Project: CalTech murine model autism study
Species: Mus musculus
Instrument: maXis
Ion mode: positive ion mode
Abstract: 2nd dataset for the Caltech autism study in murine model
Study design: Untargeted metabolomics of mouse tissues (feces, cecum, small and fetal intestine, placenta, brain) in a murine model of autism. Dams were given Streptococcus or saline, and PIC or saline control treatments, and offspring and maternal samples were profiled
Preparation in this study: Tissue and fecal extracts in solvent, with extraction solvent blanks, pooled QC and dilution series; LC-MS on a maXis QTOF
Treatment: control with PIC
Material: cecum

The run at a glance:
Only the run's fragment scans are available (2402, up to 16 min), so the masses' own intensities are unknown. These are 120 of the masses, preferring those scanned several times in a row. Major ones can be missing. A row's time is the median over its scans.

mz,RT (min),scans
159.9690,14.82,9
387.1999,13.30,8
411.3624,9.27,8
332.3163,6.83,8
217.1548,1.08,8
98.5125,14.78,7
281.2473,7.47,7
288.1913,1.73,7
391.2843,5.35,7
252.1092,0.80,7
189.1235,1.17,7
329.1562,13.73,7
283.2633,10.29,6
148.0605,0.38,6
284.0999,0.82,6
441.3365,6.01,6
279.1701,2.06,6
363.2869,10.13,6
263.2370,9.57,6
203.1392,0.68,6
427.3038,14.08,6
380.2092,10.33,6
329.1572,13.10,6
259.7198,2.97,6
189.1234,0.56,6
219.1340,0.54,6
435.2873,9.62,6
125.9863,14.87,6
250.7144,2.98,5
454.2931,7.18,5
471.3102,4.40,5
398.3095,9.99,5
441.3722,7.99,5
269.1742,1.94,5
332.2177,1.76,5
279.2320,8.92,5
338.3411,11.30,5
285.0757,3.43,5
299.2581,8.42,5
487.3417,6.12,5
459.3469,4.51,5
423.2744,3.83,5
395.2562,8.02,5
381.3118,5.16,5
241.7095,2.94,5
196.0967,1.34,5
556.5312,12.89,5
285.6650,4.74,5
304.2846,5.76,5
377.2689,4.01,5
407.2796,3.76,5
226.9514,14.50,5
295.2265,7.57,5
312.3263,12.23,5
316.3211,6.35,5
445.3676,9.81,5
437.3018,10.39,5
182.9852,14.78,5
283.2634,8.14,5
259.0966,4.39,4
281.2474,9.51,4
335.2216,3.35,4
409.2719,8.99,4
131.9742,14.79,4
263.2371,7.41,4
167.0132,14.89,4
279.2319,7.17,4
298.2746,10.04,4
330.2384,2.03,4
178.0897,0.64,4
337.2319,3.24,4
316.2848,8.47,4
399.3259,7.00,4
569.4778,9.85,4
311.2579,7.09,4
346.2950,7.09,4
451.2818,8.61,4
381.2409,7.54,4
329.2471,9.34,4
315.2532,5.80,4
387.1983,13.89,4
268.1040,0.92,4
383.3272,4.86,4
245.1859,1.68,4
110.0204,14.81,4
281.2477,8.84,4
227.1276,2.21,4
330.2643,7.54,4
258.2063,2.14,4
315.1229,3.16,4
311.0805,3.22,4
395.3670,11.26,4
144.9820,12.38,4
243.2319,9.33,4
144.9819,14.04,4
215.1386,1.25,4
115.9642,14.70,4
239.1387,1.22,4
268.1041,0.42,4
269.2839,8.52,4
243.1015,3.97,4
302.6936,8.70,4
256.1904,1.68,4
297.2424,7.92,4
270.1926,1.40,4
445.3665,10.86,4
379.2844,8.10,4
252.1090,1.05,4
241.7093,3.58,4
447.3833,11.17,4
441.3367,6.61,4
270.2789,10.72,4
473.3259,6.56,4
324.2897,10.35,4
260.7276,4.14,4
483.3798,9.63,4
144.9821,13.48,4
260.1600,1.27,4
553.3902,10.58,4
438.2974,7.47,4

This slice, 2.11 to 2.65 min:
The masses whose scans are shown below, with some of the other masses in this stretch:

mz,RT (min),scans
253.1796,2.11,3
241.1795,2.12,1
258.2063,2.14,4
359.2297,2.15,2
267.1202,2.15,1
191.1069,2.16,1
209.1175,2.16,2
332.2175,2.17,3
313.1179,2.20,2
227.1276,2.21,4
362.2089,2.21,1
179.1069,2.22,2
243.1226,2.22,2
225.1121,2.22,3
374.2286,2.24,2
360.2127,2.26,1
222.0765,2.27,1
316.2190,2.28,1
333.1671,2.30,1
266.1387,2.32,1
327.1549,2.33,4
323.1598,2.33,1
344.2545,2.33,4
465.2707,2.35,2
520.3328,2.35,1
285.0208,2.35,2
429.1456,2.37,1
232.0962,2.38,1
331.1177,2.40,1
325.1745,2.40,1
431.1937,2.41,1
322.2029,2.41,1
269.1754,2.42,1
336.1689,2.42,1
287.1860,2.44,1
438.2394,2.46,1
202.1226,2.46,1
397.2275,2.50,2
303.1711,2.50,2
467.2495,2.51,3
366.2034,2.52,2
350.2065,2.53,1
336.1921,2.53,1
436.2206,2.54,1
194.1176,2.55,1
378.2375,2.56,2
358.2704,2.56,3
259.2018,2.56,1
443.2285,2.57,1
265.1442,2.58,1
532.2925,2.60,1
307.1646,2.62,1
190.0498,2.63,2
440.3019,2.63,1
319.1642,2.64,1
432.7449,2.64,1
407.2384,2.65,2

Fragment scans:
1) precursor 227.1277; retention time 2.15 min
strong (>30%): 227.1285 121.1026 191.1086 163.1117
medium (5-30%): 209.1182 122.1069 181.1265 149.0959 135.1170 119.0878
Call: Composition C12H19O4+; not identified further. A better scan would help confirm this.

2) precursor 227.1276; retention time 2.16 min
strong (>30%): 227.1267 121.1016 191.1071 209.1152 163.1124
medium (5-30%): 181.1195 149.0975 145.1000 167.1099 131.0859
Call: Ion C12H19O4+, likely [M+H]+ of C12H18O4; structure open. Confidence 0.89.
Assigned peaks: 227.1267 C12H19O4+ precursor | 191.1071 C12H15O2+ (2 H2O lost) | 163.1124 C11H15O+ (CH2O2 + H2O lost) | 145.1000 C11H13+ | 131.0859 C10H11+ | 121.1016 C9H13+
Candidates for C12H18O4 [M+H]+, with the chance of each: O=C(O)CC1CCC2C(CC(=O)O)CCC12 0.12 | 2-[3-(carboxymethyl)-2-bicyclo[2.2.2]octanyl]acetic acid, O=C(O)CC1C2CCC(CC2)C1CC(=O)O 0.06 | other 0.82

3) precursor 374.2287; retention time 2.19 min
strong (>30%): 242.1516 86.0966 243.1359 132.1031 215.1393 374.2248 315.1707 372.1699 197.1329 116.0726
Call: Tentative composition C17H32N3O6+. Confidence 0.56.
Assigned peaks: 374.2248 C17H32N3O6+ precursor | 215.1393 C10H19N2O3+ | 197.1329 C15H17+ | 132.1031 C6H14NO2+ | 86.0966 C5H12N+
Candidates for C17H31N3O6 [M+H]+, with the chance of each: Ile-Glu-Ile, CCC(C)C(N)C(=O)NC(CCC(=O)O)C(=O)NC(C(=O)O)C(C)CC 0.08 | Glu-Ile-Leu, CCC(C)C(NC(=O)C(N)CCC(=O)O)C(=O)NC(CC(C)C)C(=O)O 0.07 | Leu-Glu-Ile, CCC(C)C(NC(=O)C(CCC(=O)O)NC(=O)C(N)CC(C)C)C(=O)O 0.06 | Glu-Leu-Ile, CCC(C)C(NC(=O)C(CC(C)C)NC(=O)C(N)CCC(=O)O)C(=O)O 0.04 | other 0.75

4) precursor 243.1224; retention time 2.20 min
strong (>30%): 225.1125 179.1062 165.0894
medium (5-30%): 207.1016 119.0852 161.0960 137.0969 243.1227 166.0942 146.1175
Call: Ion C12H19O5+, likely [M+H]+ of C12H18O5; structure open. Confidence 0.97.
Assigned peaks: 243.1227 C12H19O5+ precursor | 225.1125 C12H17O4+ (H2O lost) | 207.1016 C12H15O3+ (2 H2O lost) | 179.1062 C11H15O2+ (CH2O2 + H2O lost) | 161.0960 C11H13O+ | 137.0969 C9H13O+ | 119.0852 C9H11+
Candidates for C12H18O5 [M+H]+, with the chance of each: O=C(O)CCC12CCCCC1(O)OC(=O)CC2 0.10 | O=C(O)CCC1(CCC(=O)O)CCCCC1=O 0.09 | O=C(O)CCCCC1C(=O)CCC1CC(=O)O (in silico) 0.07 | CC1CCC(CC(=O)O)C(CCC(=O)O)C1=O 0.05 | 3-[3-(2-carboxyethyl)-2-oxocyclohexyl]propanoic acid, O=C(O)CCC1CCCC(CCC(=O)O)C1=O 0.04 | other 0.65

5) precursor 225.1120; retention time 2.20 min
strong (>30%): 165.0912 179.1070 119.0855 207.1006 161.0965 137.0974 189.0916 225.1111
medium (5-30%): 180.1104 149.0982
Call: Comes out with scan 4, and the two masses fit one molecule, C12H18O5, as [M+H]+ there and [M+H-H2O]+ here. The ion is then C12H17O4+.
Assigned peaks: 225.1111 C12H17O4+ precursor | 207.1006 C12H15O3+ (H2O lost) | 189.0916 C12H13O2+ (2 H2O lost) | 179.1070 C11H15O2+ (CH2O2 lost) | 165.0912 C10H13O2+ (C2H4O2 lost) | 161.0965 C11H13O+ (CH2O2 + H2O lost) | 137.0974 C9H13O+ (C3H4O3 lost) | 119.0855 C9H11+

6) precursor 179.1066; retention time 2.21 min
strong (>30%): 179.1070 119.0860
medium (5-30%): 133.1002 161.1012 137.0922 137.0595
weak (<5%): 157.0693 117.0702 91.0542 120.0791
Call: Tentative composition C11H15O2+. Possibly formed in the source. Confidence 0.90.
Assigned peaks: 179.1070 C11H15O2+ precursor | 137.0595 C8H9O2+ (C3H6 lost) | 133.1002 C10H13+ (CH2O2 lost) | 119.0860 C9H11+ (C2H4O2 lost) | 117.0702 C9H9+ (C2H6O2 lost) | 91.0542 C7H7+ (C4H8O2 lost)

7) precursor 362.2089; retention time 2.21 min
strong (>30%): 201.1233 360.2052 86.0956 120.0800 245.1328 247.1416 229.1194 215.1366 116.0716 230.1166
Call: Small ions: 116.0716 C5H10NO2+, 86.0956 C5H12N+.

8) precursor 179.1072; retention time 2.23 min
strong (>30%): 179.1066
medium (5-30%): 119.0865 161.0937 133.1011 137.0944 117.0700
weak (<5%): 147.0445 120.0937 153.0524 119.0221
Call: Tentative composition C11H15O2+. Possibly formed in the source. Confidence 0.88.
Assigned peaks: 179.1066 C11H15O2+ precursor | 133.1011 C10H13+ (CH2O2 lost) | 119.0865 C9H11+ (C2H4O2 lost) | 117.0700 C9H9+ (C2H6O2 lost)

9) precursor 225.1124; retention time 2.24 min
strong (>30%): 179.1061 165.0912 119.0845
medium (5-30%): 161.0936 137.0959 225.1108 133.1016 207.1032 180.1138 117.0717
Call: Comes out with scan 4, and the two masses fit one molecule, C12H18O5, as [M+H]+ there and [M+H-H2O]+ here. That would make the ion C12H17O4+.
Assigned peaks: 225.1108 C12H17O4+ precursor | 207.1032 C12H15O3+ (H2O lost) | 179.1061 C11H15O2+ (CH2O2 lost) | 165.0912 C10H13O2+ (C2H4O2 lost) | 137.0959 C9H13O+ (C3H4O3 lost) | 133.1016 C10H13+ (C2H4O4 lost) | 119.0845 C9H11+

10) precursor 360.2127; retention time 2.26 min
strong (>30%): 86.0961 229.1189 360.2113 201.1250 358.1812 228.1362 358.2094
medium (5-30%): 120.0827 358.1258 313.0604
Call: Ion C16H30N3O6+, likely [M+H]+ of C16H29N3O6; structure open. A better scan would help confirm this. Confidence 0.74.
Assigned peaks: 360.2113 C16H30N3O6+ precursor | 229.1189 C10H17N2O4+ | 201.1250 C9H17N2O3+ | 86.0961 C5H12N+
Candidates for C16H29N3O6 [M+H]+, with the chance of each: Leu-Asp-Leu, CC(C)CC(N)C(=O)NC(CC(=O)O)C(=O)NC(CC(C)C)C(=O)O 0.11 | Asp-Ile-Leu, CCC(C)C(NC(=O)C(N)CC(=O)O)C(=O)NC(CC(C)C)C(=O)O 0.07 | Ile-Asp-Ile, CCC(C)C(N)C(=O)NC(CC(=O)O)C(=O)NC(C(=O)O)C(C)CC 0.06 | Asp-Ile-Ile, CCC(C)C(NC(=O)C(NC(=O)C(N)CC(=O)O)C(C)CC)C(=O)O 0.06 | Ile-Asp-Leu, CCC(C)C(N)C(=O)NC(CC(=O)O)C(=O)NC(CC(C)C)C(=O)O 0.06 | other 0.64

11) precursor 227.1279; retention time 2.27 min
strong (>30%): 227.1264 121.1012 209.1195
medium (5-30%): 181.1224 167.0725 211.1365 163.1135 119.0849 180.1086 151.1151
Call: Composition C12H19O4+; not identified further.

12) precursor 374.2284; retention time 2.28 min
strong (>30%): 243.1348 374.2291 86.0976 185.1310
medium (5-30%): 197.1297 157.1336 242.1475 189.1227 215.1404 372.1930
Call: Tentative composition C17H32N3O6+. Confidence 0.83.
Assigned peaks: 374.2291 C17H32N3O6+ precursor | 243.1348 C11H19N2O4+ | 215.1404 C10H19N2O3+ | 197.1297 C10H17N2O2+ | 189.1227 C8H17N2O3+ | 185.1310 C14H17+ | 157.1336 C8H17N2O+ | 86.0976 C5H12N+
Candidates for C17H31N3O6 [M+H]+, with the chance of each: Glu-Ile-Leu, CCC(C)C(NC(=O)C(N)CCC(=O)O)C(=O)NC(CC(C)C)C(=O)O 0.08 | Leu-Glu-Ile, CCC(C)C(NC(=O)C(CCC(=O)O)NC(=O)C(N)CC(C)C)C(=O)O 0.08 | Glu-Leu-Ile, CCC(C)C(NC(=O)C(CC(C)C)NC(=O)C(N)CCC(=O)O)C(=O)O 0.07 | Leu-Glu-Leu, CC(C)CC(N)C(=O)NC(CCC(=O)O)C(=O)NC(CC(C)C)C(=O)O 0.06 | other 0.71

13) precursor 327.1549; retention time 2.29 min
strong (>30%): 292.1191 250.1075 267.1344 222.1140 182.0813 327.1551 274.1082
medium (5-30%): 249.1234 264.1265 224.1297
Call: Tentative composition C15H23N2O6+. Confidence 0.52.
Assigned peaks: 327.1551 C15H23N2O6+ precursor | 292.1191 C15H18NO5+ (H2O + NH3 lost) | 274.1082 C15H16NO4+ (2 H2O + NH3 lost) | 267.1344 C13H19N2O4+ (C2H4O2 lost) | 250.1075 C13H16NO4+ (C2H7NO2 lost) | 249.1234 C13H17N2O3+ (C2H6O3 lost) | 224.1297 C12H18NO3+ | 222.1140 C12H16NO3+ | 182.0813 C9H12NO3+

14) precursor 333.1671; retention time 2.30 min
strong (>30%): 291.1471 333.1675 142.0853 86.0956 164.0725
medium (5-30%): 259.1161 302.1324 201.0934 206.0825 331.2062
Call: Small ions: 86.0956 C5H12N+.

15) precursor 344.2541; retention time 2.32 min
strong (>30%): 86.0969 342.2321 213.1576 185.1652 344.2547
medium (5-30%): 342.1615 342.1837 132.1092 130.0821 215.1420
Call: Composition C17H34N3O4+; not identified further. A better scan would help confirm this.

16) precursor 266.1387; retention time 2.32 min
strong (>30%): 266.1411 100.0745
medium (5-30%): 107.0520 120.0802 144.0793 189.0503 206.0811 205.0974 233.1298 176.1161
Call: Precursor loses C6H10O4 to 120.0802.

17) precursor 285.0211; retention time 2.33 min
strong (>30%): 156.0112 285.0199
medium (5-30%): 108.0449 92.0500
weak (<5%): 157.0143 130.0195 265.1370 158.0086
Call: Likely Sulfachloropyridazine, Nc1ccc(S(=O)(=O)Nc2ccc(Cl)nn2)cc1 (C10H9ClN4O2S, [M+H]+). Confidence 0.89. Likely class: Benzene and substituted derivatives.
Assigned peaks: 285.0199 C10H10ClN4O2S+ precursor | 156.0112 C6H6NO2S+ | 108.0449 C6H6NO+ | 92.0500 C6H6N+
Candidates for C10H9ClN4O2S [M+H]+, with the chance of each: Sulfachloropyridazine, Nc1ccc(S(=O)(=O)Nc2ccc(Cl)nn2)cc1 0.89 | Sulfaclozine, Nc1ccc(S(=O)(=O)Nc2cncc(Cl)n2)cc1 0.04 | other 0.07

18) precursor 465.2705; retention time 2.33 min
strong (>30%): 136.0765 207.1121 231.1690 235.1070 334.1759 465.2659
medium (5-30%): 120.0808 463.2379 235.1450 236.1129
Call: Ion C23H37N4O6+, likely [M+H]+ of C23H36N4O6; structure open. Confidence 0.96.
Assigned peaks: 465.2659 C23H37N4O6+ precursor | 334.1759 C17H24N3O4+ | 235.1450 C13H19N2O2+ | 235.1070 C12H15N2O3+ | 231.1690 C11H23N2O3+ | 207.1121 C11H15N2O2+ | 136.0765 C8H10NO+ | 120.0808 C8H10N+

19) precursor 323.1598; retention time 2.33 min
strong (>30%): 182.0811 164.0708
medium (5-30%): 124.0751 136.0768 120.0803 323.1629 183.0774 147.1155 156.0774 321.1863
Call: Tentative composition C16H23N2O5+. A better scan would help confirm this. Confidence 0.84.
Assigned peaks: 323.1629 C16H23N2O5+ precursor | 183.0774 C8H11N2O3+ | 182.0811 C9H12NO3+ | 164.0708 C9H10NO2+ | 147.1155 C11H15+ | 136.0768 C8H10NO+ | 124.0751 C7H10NO+ | 120.0803 C8H10N+

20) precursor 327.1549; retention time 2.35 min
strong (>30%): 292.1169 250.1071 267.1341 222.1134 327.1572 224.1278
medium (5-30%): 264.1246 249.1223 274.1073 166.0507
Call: Tentative composition C15H23N2O6+. Confidence 0.52.
Assigned peaks: 327.1572 C15H23N2O6+ precursor | 292.1169 C15H18NO5+ (H2O + NH3 lost) | 274.1073 C15H16NO4+ (2 H2O + NH3 lost) | 267.1341 C13H19N2O4+ (C2H4O2 lost) | 264.1246 C14H18NO4+ (CH5NO2 lost) | 250.1071 C13H16NO4+ (C2H7NO2 lost) | 249.1223 C13H17N2O3+ (C2H6O3 lost) | 224.1278 C12H18NO3+ | 222.1134 C12H16NO3+ | 166.0507 C8H8NO3+

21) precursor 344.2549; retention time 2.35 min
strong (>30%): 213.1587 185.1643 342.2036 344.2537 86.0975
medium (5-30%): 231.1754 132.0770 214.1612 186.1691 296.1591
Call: Tentatively Leu-Ile-Val, CCC(C)C(NC(=O)C(N)CC(C)C)C(=O)NC(C(=O)O)C(C)C or a related isomer (C17H33N3O4, [M+H]+). A better scan would help confirm this. Confidence 0.51.
Assigned peaks: 344.2537 C17H34N3O4+ precursor | 231.1754 C16H23O+ | 213.1587 C11H21N2O2+ | 185.1643 C10H21N2O+ | 132.0770 C4H10N3O2+ | 86.0975 C5H12N+

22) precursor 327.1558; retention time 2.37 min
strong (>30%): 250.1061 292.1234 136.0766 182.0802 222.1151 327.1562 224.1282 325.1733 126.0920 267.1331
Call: Composition C15H23N2O6+; not identified further. A better scan would help confirm this. Confidence 0.96.
Assigned peaks: 327.1562 C15H23N2O6+ precursor | 267.1331 C13H19N2O4+ (C2H4O2 lost) | 250.1061 C13H16NO4+ (C2H7NO2 lost) | 224.1282 C12H18NO3+ | 182.0802 C9H12NO3+ | 136.0766 C8H10NO+ | 126.0920 C7H12NO+

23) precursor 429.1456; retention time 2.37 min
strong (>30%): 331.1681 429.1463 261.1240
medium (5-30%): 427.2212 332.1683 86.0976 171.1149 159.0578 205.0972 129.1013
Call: Precursor loses H3PO4 to 331.1681. Small ions: 86.0976 C5H12N+.

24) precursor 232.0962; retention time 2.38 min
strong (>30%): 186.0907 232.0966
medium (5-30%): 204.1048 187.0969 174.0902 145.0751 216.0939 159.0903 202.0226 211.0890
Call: Ion C13H14NO3+, likely [M+H]+ of C13H13NO3; structure open.

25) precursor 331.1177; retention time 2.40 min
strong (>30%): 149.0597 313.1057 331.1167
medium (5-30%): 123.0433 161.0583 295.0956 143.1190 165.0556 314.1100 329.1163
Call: Ion C18H19O6+, likely [M+H]+ of C18H18O6; structure open. Confidence 0.94. Likely class: Furanoid lignans.
Assigned peaks: 331.1167 C18H19O6+ precursor | 313.1057 C18H17O5+ (H2O lost) | 295.0956 C18H15O4+ (2 H2O lost) | 165.0556 C9H9O3+ | 149.0597 C9H9O2+ | 123.0433 C7H7O2+
Candidates for C18H18O6 [M+H]+, with the chance of each: 3,4-bis[(3,4-dihydroxyphenyl)methyl]oxolan-2-one, O=C1OCC(Cc2ccc(O)c(O)c2)C1Cc1ccc(O)c(O)c1 0.13 | O=C1OCC(Cc2cc(O)cc(O)c2)C1Cc1cc(O)cc(O)c1 (in silico) 0.06 | other 0.81

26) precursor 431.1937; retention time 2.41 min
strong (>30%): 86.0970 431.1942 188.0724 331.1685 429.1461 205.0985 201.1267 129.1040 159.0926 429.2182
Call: Small ions: 86.0970 C5H12N+.

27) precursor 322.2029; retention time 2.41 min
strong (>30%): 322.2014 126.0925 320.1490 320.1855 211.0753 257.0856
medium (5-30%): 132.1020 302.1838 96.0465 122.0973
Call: Tentative composition C18H28NO4+. A better scan would help confirm this. Much of the strong signal is not assigned to this ion.

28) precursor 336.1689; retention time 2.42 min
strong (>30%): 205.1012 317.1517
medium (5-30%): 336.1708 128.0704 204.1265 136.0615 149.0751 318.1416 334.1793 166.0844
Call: Precursor loses C5H8O4 to 204.1265.

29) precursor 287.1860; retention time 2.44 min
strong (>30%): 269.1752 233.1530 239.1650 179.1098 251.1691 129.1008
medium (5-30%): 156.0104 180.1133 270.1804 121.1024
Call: Ranked ion formulas (unconfirmed): C15H27O5+, score 0.86. Top candidate: [M+H]+ of C15H26O5. Under C15H27O5+: fragments: 269.1752 C15H25O4+, 239.1650 C14H23O3+, 233.1530 C15H21O2+, 121.1024 C9H13+. Precursor loses H2O to 269.1752, 3 H2O to 233.1530.

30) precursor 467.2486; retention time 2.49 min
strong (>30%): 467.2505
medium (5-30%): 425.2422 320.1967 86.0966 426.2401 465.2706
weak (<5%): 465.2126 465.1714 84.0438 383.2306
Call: Small ions: 86.0966 C5H12N+.

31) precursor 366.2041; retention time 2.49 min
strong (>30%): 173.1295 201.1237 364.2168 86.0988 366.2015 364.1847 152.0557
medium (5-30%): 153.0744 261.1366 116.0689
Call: Tentative composition C18H28N3O5+. A better scan would help confirm this. Confidence 0.82.
Assigned peaks: 366.2015 C18H28N3O5+ precursor | 201.1237 C9H17N2O3+ | 173.1295 C8H17N2O2+ | 152.0557 C4H10NO5+
Candidates for C18H27N3O5 [M+H]+, with the chance of each: Ser-Ile-Phe, CCC(C)C(NC(=O)C(N)CO)C(=O)NC(Cc1ccccc1)C(=O)O 0.11 | Ser-Leu-Phe, CC(C)CC(NC(=O)C(N)CO)C(=O)NC(Cc1ccccc1)C(=O)O 0.09 | CC(C)CC(NC(=O)C(O)CN)C(=O)NC(Cc1ccccc1)C(=O)O 0.05 | Leu-Ser-Phe, CC(C)CC(N)C(=O)NC(CO)C(=O)NC(Cc1ccccc1)C(=O)O 0.05 | Thr-Val-Phe, CC(C)C(NC(=O)C(N)C(C)O)C(=O)NC(Cc1ccccc1)C(=O)O 0.04 | other 0.66

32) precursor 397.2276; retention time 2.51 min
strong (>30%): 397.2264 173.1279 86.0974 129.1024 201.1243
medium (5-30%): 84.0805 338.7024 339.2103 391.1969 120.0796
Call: Ranked ion formulas (unconfirmed): C19H33N4O3S+, score 0.10. Small ions: 86.0974 C5H12N+, 84.0805 C5H10N+.

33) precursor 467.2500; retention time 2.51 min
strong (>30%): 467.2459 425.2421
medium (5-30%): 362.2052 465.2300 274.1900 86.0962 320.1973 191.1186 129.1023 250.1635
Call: Precursor loses C2H2O to 425.2421. Small ions: 86.0962 C5H12N+.

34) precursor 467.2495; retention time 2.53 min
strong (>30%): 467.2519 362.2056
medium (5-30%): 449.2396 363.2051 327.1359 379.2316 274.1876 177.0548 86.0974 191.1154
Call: Precursor loses H2O to 449.2396. Small ions: 86.0974 C5H12N+.

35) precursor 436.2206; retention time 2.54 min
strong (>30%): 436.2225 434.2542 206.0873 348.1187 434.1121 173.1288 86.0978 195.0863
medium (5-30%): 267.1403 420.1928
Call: Tentative composition C25H30N3O4+. A better scan would help confirm this.

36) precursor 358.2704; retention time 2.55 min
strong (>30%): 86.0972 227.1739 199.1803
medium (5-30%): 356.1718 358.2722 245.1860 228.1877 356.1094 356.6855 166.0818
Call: Ion C18H36N3O4+, likely [M+H]+ of C18H35N3O4; structure open. Confidence 0.93.
Assigned peaks: 358.2722 C18H36N3O4+ precursor | 245.1860 C12H25N2O3+ | 227.1739 C12H23N2O2+ | 199.1803 C11H23N2O+ | 166.0818 C4H12N3O4+ | 86.0972 C5H12N+
Candidates for C18H35N3O4 [M+H]+, with the chance of each: Leu-leu-leu, CC(C)CC(N)C(=O)NC(CC(C)C)C(=O)NC(CC(C)C)C(=O)O 0.14 | Ile-Ile-Ile, CCC(C)C(N)C(=O)NC(C(=O)NC(C(=O)O)C(C)CC)C(C)CC 0.04 | Ile-Leu-Leu, CCC(C)C(N)C(=O)NC(CC(C)C)C(=O)NC(CC(C)C)C(=O)O 0.03 | Leu-Ile-Leu, CCC(C)C(NC(=O)C(N)CC(C)C)C(=O)NC(CC(C)C)C(=O)O 0.03 | other 0.76

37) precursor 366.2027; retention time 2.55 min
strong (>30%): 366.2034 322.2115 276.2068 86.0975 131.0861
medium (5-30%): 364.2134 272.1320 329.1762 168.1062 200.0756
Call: Tentative composition C18H28N3O5+. A better scan would help confirm this.

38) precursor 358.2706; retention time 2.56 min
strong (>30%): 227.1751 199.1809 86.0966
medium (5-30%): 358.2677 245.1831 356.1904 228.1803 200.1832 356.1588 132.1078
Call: Tentative composition C18H36N3O4+. A better scan would help confirm this. Confidence 0.81.
Assigned peaks: 358.2677 C18H36N3O4+ precursor | 227.1751 C12H23N2O2+ | 199.1809 C11H23N2O+ | 86.0966 C5H12N+
Candidates for C18H35N3O4 [M+H]+, with the chance of each: Leu-leu-leu, CC(C)CC(N)C(=O)NC(CC(C)C)C(=O)NC(CC(C)C)C(=O)O 0.07 | Ile-Ile-Ile, CCC(C)C(N)C(=O)NC(C(=O)NC(C(=O)O)C(C)CC)C(C)CC 0.05 | Ile-Ile-Leu, CCC(C)C(N)C(=O)NC(C(=O)NC(CC(C)C)C(=O)O)C(C)CC 0.04 | Leu-Ile-Ile, CCC(C)C(NC(=O)C(NC(=O)C(N)CC(C)C)C(C)CC)C(=O)O 0.04 | Ile-Leu-Leu, CCC(C)C(N)C(=O)NC(CC(C)C)C(=O)NC(CC(C)C)C(=O)O 0.03 | other 0.77

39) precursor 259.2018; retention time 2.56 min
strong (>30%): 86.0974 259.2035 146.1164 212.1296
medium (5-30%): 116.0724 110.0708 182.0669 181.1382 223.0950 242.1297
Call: Tentative composition C13H27N2O3+. Much of the strong signal is not assigned to this ion.

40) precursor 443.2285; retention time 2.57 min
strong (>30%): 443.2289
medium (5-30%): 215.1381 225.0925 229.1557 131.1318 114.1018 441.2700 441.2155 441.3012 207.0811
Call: Small ions: 114.1018 C5H12N3+.

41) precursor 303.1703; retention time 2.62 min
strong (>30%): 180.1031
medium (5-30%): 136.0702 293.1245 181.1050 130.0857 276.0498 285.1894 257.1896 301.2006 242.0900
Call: Ion C17H23N2O3+, likely [M+H]+ of C17H22N2O3; structure open. Confidence 0.83.
Assigned peaks: 180.1031 C10H14NO2+ | 130.0857 C6H12NO2+

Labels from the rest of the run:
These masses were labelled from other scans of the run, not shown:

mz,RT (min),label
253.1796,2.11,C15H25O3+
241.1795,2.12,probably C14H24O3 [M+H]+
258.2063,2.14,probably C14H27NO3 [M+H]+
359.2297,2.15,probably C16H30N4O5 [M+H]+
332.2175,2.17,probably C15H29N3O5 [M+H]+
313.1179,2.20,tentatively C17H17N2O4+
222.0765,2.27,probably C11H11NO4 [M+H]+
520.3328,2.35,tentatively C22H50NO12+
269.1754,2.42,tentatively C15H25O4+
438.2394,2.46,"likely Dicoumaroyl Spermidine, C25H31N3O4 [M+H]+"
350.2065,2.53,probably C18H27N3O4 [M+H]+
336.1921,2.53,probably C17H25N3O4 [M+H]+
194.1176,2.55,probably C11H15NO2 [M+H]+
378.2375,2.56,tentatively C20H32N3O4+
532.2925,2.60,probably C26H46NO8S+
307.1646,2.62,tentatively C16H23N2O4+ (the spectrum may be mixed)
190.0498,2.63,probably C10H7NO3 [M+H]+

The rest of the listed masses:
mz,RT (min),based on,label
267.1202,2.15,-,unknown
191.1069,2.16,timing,probably [M+H-2H2O]+ of the molecule that gives 227.1276 (C12H18O4)
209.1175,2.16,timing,probably [M+H-H2O]+ of the molecule that gives 227.1276 (C12H18O4)
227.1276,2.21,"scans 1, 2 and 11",probably C12H18O4 [M+H]+
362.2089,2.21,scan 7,unknown
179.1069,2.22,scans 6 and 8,tentatively C11H15O2+
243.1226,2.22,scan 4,probably C12H18O5 [M+H]+
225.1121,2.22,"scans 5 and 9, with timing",probably [M+H-H2O]+ of the molecule that gives 243.1226 (C12H18O5)
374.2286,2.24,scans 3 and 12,tentatively C17H32N3O6+
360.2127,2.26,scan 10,probably C16H29N3O6 [M+H]+
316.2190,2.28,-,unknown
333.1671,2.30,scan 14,unknown
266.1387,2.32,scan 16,unknown
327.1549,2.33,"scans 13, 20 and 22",tentatively C15H23N2O6+
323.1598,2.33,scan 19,tentatively C16H23N2O5+
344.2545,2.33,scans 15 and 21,"tentatively Leu-Ile-Val or an isomer, C17H33N3O4 [M+H]+"
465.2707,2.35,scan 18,probably C23H36N4O6 [M+H]+
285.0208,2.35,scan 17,"likely Sulfachloropyridazine, C10H9ClN4O2S [M+H]+, often an added standard"
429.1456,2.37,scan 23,unknown
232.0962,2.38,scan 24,probably C13H13NO3 [M+H]+
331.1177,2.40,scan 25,probably C18H18O6 [M+H]+
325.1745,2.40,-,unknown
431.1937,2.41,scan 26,unknown
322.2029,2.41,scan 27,tentatively C18H28NO4+ (the spectrum may be mixed)
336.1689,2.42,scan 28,unknown
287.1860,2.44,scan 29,unknown
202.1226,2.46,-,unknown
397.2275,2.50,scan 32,unknown
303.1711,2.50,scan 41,probably C17H22N2O3 [M+H]+
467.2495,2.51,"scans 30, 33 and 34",unknown
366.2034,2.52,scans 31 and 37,tentatively C18H28N3O5+
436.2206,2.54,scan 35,tentatively C25H30N3O4+
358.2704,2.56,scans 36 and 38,probably C18H35N3O4 [M+H]+
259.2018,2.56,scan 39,tentatively C13H27N2O3+ (the spectrum may be mixed)
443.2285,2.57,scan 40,unknown
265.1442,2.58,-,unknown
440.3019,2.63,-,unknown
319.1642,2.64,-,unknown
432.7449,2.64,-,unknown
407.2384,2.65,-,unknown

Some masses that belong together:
- At 2.21 min, 3 masses probably come from one molecule, C12H18O4: 227.1276 [M+H]+, 209.1175 [M+H-H2O]+ and 191.1069 [M+H-2H2O]+.
- At 2.22 min, 2 masses probably come from one molecule, C12H18O5: 243.1226 [M+H]+ and 225.1121 [M+H-H2O]+.